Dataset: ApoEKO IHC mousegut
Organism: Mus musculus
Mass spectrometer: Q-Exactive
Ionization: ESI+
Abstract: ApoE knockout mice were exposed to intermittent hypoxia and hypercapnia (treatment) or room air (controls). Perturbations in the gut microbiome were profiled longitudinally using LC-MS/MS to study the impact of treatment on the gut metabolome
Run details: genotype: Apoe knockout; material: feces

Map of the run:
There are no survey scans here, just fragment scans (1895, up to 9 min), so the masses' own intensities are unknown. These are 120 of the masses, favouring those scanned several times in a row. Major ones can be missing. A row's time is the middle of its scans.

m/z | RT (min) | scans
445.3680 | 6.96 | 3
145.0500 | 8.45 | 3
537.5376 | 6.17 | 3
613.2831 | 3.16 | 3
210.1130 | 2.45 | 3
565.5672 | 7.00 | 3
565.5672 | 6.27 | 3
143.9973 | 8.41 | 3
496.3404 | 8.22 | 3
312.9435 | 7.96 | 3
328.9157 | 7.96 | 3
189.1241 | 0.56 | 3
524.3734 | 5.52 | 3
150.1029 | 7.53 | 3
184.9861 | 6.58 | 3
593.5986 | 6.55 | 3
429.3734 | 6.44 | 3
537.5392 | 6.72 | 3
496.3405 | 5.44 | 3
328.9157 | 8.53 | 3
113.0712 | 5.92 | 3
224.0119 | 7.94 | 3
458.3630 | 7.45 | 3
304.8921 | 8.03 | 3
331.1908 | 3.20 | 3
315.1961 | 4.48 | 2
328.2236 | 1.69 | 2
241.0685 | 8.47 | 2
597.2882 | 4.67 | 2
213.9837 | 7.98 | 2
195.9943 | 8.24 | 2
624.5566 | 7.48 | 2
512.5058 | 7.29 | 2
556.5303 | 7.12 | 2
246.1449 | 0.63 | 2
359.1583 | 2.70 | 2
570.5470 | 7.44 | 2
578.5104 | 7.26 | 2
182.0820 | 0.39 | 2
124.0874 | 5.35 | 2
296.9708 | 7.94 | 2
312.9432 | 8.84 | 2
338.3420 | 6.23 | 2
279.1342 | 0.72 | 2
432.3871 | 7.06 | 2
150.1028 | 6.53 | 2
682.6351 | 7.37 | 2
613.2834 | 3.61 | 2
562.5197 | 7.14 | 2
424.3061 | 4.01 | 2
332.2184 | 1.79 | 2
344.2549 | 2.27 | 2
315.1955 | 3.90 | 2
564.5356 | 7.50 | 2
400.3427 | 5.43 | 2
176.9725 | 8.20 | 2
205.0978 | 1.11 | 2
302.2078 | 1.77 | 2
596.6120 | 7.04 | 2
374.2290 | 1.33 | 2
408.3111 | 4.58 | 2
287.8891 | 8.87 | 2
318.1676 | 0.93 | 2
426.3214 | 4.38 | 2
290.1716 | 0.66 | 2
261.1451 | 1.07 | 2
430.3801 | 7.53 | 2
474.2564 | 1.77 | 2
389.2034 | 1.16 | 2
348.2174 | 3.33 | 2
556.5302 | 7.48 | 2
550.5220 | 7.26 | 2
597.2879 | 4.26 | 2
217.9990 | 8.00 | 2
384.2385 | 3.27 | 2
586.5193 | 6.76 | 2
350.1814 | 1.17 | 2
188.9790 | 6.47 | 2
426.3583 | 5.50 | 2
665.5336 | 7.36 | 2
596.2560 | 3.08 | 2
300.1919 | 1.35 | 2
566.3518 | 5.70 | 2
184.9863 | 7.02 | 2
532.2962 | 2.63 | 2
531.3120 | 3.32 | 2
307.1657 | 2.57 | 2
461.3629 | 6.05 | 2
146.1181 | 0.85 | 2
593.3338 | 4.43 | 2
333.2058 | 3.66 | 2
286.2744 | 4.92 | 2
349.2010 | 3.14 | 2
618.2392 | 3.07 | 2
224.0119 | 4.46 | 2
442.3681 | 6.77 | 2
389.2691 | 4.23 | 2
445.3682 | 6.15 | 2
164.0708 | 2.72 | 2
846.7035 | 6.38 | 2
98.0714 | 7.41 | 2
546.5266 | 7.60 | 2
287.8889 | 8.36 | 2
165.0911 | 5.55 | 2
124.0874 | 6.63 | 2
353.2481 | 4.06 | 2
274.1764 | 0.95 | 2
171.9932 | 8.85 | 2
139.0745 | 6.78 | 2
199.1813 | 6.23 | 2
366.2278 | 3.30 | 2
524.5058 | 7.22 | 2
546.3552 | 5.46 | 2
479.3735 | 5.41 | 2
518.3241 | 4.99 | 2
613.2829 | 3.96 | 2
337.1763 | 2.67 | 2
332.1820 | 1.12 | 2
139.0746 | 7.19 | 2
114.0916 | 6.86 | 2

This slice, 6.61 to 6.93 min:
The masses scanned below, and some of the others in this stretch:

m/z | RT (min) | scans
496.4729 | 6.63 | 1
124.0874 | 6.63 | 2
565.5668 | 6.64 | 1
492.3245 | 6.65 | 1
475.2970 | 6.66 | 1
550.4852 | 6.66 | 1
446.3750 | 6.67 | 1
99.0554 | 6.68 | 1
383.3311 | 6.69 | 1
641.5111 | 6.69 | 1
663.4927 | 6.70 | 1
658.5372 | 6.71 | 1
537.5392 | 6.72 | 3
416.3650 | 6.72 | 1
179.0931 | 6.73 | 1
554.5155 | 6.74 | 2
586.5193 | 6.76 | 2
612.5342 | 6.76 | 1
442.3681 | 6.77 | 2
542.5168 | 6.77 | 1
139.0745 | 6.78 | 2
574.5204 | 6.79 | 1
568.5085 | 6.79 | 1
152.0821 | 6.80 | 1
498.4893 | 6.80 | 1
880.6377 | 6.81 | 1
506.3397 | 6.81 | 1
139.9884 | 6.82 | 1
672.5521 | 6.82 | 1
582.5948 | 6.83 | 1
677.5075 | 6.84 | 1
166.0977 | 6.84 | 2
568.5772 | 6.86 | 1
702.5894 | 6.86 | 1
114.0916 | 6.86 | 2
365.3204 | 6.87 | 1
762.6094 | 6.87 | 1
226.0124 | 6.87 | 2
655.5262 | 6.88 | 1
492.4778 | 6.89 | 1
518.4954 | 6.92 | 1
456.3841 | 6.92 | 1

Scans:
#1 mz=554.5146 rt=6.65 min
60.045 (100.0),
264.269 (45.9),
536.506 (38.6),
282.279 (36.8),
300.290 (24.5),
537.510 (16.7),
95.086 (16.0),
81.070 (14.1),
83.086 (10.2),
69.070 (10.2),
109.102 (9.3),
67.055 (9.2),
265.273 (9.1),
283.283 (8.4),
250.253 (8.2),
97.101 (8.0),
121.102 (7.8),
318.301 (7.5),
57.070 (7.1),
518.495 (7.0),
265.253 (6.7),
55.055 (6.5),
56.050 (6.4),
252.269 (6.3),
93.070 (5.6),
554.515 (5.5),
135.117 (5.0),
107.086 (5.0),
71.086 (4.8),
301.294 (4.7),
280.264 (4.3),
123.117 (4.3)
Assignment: The ion is C34H68NO4+. Class: Sphingolipids.

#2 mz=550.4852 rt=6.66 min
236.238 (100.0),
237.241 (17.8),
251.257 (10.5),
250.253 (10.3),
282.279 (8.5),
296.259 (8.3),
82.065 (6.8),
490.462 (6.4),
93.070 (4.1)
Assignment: Low-mass fragments fit 82.065 C5H8N+. Candidate ion formulas, none certain: C34H64NO4+, score 0.34. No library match.

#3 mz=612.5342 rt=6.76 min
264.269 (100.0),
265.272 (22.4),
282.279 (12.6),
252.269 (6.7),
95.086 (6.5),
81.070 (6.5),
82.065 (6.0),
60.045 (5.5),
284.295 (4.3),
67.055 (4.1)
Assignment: Low-mass fragments fit 95.086 C7H11+, 82.065 C5H8N+, 81.070 C6H9+, 60.045 C2H6NO+. Candidate ion formulas, none certain: C40H70NO3+, score 0.83. Top candidate: [M+H]+ of C40H69NO3. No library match.

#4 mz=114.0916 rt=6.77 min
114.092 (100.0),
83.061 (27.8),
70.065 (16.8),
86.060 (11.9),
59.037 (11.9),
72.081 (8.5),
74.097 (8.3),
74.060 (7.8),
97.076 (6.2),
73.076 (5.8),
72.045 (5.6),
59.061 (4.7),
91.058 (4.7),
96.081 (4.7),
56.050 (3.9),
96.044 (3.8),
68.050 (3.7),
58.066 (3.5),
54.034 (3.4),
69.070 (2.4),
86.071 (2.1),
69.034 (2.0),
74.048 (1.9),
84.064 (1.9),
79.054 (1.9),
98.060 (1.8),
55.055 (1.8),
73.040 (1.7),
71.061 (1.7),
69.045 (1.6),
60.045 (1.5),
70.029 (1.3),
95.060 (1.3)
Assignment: Precursor loses H2O to 96.081, C2H4 to 86.060, C2H2O to 72.081, C3H6 to 72.045. C6H12NO+; most likely C6H11NO as [M+H]+. No structure assigned.
Ranked candidates for C6H11NO [M+H]+:
- 0.48 Caprolactam, OC1=NCCCCC1
- 0.06 3-iminohexan-2-one, CCCC(=N)C(C)=O
- 0.46 other

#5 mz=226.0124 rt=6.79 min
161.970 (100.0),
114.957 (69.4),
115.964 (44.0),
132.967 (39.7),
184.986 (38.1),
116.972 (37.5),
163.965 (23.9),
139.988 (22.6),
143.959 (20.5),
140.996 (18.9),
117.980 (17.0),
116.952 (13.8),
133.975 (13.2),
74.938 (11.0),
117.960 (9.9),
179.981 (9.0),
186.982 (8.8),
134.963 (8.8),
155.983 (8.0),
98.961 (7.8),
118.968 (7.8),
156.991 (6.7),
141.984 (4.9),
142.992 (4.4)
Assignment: Likely inorganic or metal-containing ion.

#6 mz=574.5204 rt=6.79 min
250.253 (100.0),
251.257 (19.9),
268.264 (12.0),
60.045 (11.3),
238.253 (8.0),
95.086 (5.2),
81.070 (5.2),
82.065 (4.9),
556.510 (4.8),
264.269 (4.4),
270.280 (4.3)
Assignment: The ion is C37H68NO3+.

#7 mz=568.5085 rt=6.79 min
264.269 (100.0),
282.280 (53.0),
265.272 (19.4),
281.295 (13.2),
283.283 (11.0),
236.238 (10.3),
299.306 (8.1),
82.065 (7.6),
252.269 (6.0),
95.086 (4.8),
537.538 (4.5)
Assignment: Fragments: 282.280 C18H36NO+, 264.269 C18H34N+, 236.238 C16H30N+, 82.065 C5H8N+. Probably Cer 38:5;O2, C38H67NO3, as [M+H-H2O]+.

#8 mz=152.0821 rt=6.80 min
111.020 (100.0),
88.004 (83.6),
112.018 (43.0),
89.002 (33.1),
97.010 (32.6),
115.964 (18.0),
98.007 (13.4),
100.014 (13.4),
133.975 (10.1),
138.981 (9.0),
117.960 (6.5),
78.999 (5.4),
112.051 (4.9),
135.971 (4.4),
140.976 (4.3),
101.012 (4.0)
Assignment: Best ion formula, uncertain: C7H10N3O+. A better scan would help confirm this. Much of the strong signal is not assigned to this ion.

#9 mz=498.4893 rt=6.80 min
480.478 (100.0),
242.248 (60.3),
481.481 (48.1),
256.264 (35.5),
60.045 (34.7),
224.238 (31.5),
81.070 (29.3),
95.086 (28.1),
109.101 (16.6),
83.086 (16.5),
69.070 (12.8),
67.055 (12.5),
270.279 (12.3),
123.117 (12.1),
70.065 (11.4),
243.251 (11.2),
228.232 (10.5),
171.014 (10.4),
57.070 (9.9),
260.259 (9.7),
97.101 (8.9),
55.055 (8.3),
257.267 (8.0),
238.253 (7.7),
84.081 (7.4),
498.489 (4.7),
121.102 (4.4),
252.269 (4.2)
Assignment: Peaks explained: 480.478 C31H62NO2+, 242.248 C15H32NO+. Probably Cer 31:0;O2, C31H63NO3, as [M+H]+.

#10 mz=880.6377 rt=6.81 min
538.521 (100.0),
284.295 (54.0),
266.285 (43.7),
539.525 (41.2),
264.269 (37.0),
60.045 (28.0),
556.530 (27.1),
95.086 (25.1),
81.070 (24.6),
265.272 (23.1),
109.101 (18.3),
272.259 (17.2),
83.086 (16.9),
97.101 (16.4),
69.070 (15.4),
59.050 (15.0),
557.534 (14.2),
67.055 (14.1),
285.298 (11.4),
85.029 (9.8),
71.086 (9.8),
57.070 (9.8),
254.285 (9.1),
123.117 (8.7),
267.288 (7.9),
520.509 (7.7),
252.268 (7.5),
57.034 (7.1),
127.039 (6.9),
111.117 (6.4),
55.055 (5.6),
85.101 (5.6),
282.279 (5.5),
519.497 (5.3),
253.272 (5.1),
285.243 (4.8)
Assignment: Precursor loses C12H20O10 to 556.530. Low-mass fragments fit 109.101 C8H13+, 95.086 C7H11+, 83.086 C6H11+, 81.070 C6H9+, 60.045 C2H6NO+. Formula: undetermined. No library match.

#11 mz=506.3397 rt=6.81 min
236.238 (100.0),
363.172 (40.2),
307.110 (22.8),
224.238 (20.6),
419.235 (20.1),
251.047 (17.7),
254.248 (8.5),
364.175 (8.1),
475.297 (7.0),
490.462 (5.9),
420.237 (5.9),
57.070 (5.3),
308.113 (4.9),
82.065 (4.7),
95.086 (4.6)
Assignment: Low-mass fragments fit 57.070 C4H9+. Candidate ion formulas, none certain: C29H49NO4P+, score 0.75. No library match.

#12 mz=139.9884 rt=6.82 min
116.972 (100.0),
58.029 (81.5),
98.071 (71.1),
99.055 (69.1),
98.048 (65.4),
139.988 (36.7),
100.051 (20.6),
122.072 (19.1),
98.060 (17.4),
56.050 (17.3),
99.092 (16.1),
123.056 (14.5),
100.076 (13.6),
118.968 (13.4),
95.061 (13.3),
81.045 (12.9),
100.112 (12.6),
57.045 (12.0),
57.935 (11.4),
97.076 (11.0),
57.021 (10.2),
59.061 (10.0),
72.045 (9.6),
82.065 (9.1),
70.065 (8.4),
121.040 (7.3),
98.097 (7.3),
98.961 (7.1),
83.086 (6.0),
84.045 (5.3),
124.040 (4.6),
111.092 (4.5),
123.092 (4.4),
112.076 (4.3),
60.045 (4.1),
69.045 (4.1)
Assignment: Formula: undetermined. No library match.

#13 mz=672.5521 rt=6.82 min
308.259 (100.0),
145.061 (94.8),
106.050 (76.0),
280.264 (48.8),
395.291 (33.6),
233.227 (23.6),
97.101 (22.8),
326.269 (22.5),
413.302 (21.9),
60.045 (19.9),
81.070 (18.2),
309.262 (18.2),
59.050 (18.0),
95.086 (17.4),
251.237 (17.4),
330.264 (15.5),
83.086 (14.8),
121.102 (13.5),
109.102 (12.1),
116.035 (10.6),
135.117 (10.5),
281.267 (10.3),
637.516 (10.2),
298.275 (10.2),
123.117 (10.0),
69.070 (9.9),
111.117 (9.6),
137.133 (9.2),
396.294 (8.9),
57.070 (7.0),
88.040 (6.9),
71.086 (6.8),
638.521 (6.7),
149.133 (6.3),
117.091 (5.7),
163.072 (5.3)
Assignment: Precursor loses H2O + NH3 to 637.516. [M+NH4]+ of C37H70N2O7; a weak lead is CC(C)CCCCCCCCCCCC(=O)OC(CCCCCCCCCCCC(C)C)CC(=O)NCC(=O)NC(CO)C(=O)O or something close to it. Class: Carboxylic acids and derivatives.
Ranked candidates for C37H70N2O7 [M+NH4]+:
- 0.20 CC(C)CCCCCCCCCCCC(=O)OC(CCCCCCCCCCCC(C)C)CC(=O)NCC(=O)NC(CO)C(=O)O
- 0.80 other

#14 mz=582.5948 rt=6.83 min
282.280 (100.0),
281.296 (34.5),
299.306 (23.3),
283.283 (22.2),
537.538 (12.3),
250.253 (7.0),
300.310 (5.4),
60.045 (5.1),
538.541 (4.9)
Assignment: Precursor loses C2H7N to 537.538. Likely N-[2-(hexadecanoylamino)ethyl]octadecanamide, CCCCCCCCCCCCCCCCCC(=O)NCCNC(=O)CCCCCCCCCCCCCCC or a close isomer (C36H72N2O2, [M+NH4]+).

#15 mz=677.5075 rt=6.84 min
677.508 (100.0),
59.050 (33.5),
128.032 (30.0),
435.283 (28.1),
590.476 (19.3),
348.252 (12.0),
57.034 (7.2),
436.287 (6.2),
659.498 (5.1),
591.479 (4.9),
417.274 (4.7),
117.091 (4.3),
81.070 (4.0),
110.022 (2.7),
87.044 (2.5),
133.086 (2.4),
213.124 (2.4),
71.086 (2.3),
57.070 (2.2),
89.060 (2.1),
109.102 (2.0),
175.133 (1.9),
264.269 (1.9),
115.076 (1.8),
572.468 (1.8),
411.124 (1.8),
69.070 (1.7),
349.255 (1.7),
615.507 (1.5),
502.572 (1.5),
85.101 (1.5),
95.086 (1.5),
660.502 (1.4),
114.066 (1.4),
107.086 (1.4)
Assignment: Comes out with scan 13, and together they fit one molecule, C37H70N2O7, as [M+NH4]+ there and [M+Na]+ here. That would make the ion C37H70N2NaO7+.
Ranked candidates for C37H70N2O7 [M+Na]+:
- 0.44 CC(C)CCCCCCCCCCCC(=O)OC(CCCCCCCCCCCC(C)C)CC(=O)NCC(=O)NC(CO)C(=O)O
- 0.16 NAGlySer 15:0/17:0, CCCCCCCCCCCCCCC(=O)OC(CCCCCCCC)CCCCCCCC(=O)NCC(=O)NC(CO)C(=O)O
- 0.05 CCCC(C)CCCCCCCCCC(CC(=O)NCC(=O)NC(CO)C(=O)O)OC(=O)CCCCCCCCCCCC(C)C
- 0.35 other

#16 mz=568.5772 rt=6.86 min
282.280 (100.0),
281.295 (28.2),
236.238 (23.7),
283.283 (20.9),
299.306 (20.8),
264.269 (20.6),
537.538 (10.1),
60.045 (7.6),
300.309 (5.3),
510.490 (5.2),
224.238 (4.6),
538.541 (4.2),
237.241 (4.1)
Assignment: [M+NH4]+ of C35H70N2O2; a weak lead is N-[2-(hexadecanoylamino)ethyl]heptadecanamide, CCCCCCCCCCCCCCCCC(=O)NCCNC(=O)CCCCCCCCCCCCCCC or something close to it. A better scan would help confirm this.

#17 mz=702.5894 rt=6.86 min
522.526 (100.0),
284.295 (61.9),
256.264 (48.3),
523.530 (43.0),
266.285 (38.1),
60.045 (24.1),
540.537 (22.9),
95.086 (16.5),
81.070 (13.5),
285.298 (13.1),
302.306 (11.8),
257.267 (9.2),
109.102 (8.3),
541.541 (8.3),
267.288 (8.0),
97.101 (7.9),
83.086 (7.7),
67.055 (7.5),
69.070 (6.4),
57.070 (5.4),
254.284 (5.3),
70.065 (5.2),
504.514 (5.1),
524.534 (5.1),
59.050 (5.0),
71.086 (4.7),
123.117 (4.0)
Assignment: Precursor loses C6H10O5 to 540.537, C6H12O6 to 522.526. C40H80NO8+; most likely C40H79NO8 as [M+H]+. No structure assigned. Class: Sphingolipids. A better scan would help confirm this.

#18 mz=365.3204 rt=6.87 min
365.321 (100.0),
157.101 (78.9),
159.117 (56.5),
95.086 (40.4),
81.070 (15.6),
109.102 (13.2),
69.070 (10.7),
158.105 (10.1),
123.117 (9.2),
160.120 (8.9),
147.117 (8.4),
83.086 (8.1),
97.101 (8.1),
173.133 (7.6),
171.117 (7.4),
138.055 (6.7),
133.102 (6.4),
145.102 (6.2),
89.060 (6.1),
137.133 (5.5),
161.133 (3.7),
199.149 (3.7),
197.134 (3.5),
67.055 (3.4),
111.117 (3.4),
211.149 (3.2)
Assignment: Best ion formula, uncertain: C27H41+.

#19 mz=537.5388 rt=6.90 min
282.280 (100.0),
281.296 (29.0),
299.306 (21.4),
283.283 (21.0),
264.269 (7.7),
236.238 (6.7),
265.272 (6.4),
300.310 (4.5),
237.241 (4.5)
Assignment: [M+H]+ of C34H68N2O2; a weak lead is N-[2-(hexadecanoylamino)ethyl]hexadecanamide, CCCCCCCCCCCCCCCC(=O)NCCNC(=O)CCCCCCCCCCCCCCC or something close to it. Class: Fatty Acyls.

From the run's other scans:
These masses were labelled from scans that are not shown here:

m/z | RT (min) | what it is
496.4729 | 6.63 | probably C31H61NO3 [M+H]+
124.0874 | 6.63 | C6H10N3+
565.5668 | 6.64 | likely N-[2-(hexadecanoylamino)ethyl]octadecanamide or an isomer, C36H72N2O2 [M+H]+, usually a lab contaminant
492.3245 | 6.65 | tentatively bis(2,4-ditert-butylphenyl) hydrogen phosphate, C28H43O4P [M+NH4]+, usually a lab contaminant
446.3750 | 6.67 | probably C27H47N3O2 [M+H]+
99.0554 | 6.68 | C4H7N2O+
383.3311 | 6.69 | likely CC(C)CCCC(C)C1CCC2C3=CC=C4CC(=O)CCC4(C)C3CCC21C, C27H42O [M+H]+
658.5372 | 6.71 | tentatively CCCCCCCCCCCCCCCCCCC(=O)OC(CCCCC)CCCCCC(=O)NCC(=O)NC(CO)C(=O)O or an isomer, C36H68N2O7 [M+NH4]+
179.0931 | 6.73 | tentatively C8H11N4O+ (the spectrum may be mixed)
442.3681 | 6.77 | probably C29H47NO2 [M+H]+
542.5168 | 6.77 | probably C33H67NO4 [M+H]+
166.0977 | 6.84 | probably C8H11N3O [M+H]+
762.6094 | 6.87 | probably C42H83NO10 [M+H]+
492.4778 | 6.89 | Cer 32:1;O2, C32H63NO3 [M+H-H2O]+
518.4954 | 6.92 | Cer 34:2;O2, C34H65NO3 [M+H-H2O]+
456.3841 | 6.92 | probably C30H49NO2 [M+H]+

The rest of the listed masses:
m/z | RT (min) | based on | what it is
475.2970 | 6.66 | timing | probably [M+H]+ of the molecule that gives 492.3245 (C28H43O4P), usually a lab contaminant
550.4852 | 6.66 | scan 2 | unknown
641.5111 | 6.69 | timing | probably [M+H]+ of the molecule that gives 658.5372 (C36H68N2O7)
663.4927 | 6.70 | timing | probably [M+Na]+ of the molecule that gives 658.5372 (C36H68N2O7)
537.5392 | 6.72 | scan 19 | tentatively N-[2-(hexadecanoylamino)ethyl]hexadecanamide or an isomer, C34H68N2O2 [M+H]+, usually a lab contaminant
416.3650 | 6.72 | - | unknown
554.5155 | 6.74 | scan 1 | C34H68NO4+
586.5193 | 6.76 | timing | probably [M+H]+ of the molecule that gives 568.5085 (likely Cer 38:5;O2)
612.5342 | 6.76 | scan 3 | unknown
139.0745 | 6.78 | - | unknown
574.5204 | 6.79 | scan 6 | C37H68NO3+
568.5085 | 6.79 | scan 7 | likely Cer 38:5;O2, C38H67NO3 [M+H-H2O]+
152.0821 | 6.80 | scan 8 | tentatively C7H10N3O+ (the spectrum may be mixed)
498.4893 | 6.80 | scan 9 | likely Cer 31:0;O2, C31H63NO3 [M+H]+
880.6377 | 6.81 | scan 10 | unknown
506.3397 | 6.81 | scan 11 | unknown
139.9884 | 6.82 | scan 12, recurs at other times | unknown (perhaps background, or a peak's tail)
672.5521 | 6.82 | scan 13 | tentatively CC(C)CCCCCCCCCCCC(=O)OC(CCCCCCCCCCCC(C)C)CC(=O)NCC(=O)NC(CO)C(=O)O or an isomer, C37H70N2O7 [M+NH4]+
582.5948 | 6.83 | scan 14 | likely N-[2-(hexadecanoylamino)ethyl]octadecanamide or an isomer, C36H72N2O2 [M+NH4]+, usually a lab contaminant
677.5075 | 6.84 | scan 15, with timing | probably [M+Na]+ of the molecule that gives 672.5521 (C37H70N2O7)
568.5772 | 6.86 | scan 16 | tentatively N-[2-(hexadecanoylamino)ethyl]heptadecanamide or an isomer, C35H70N2O2 [M+NH4]+, usually a lab contaminant
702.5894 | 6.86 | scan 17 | probably C40H79NO8 [M+H]+
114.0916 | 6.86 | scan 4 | probably C6H11NO [M+H]+
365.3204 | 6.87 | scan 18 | tentatively C27H41+
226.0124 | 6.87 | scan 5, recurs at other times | probably an inorganic or metal-containing ion (perhaps background, or a peak's tail)
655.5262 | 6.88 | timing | probably [M+H]+ of the molecule that gives 672.5521 (C37H70N2O7)

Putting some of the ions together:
- At 6.65 min, 2 masses probably come from one molecule, tentatively bis(2,4-ditert-butylphenyl) hydrogen phosphate (C28H43O4P), usually a lab contaminant: 492.3245 [M+NH4]+ and 475.2970 [M+H]+.
- At 6.71 min, 3 masses probably come from one molecule, tentatively CCCCCCCCCCCCCCCCCCC(=O)OC(CCCCC)CCCCCC(=O)NCC(=O)NC(CO)C(=O)O or an isomer (C36H68N2O7): 658.5372 [M+NH4]+, 641.5111 [M+H]+ and 663.4927 [M+Na]+.
- At 6.79 min, 2 masses probably come from one molecule, likely Cer 38:5;O2 (C38H67NO3): 568.5085 [M+H-H2O]+ and 586.5193 [M+H]+.
- At 6.82 min, 3 masses probably come from one molecule, tentatively CC(C)CCCCCCCCCCCC(=O)OC(CCCCCCCCCCCC(C)C)CC(=O)NCC(=O)NC(CO)C(=O)O or an isomer (C37H70N2O7): 672.5521 [M+NH4]+, 655.5262 [M+H]+ and 677.5075 [M+Na]+.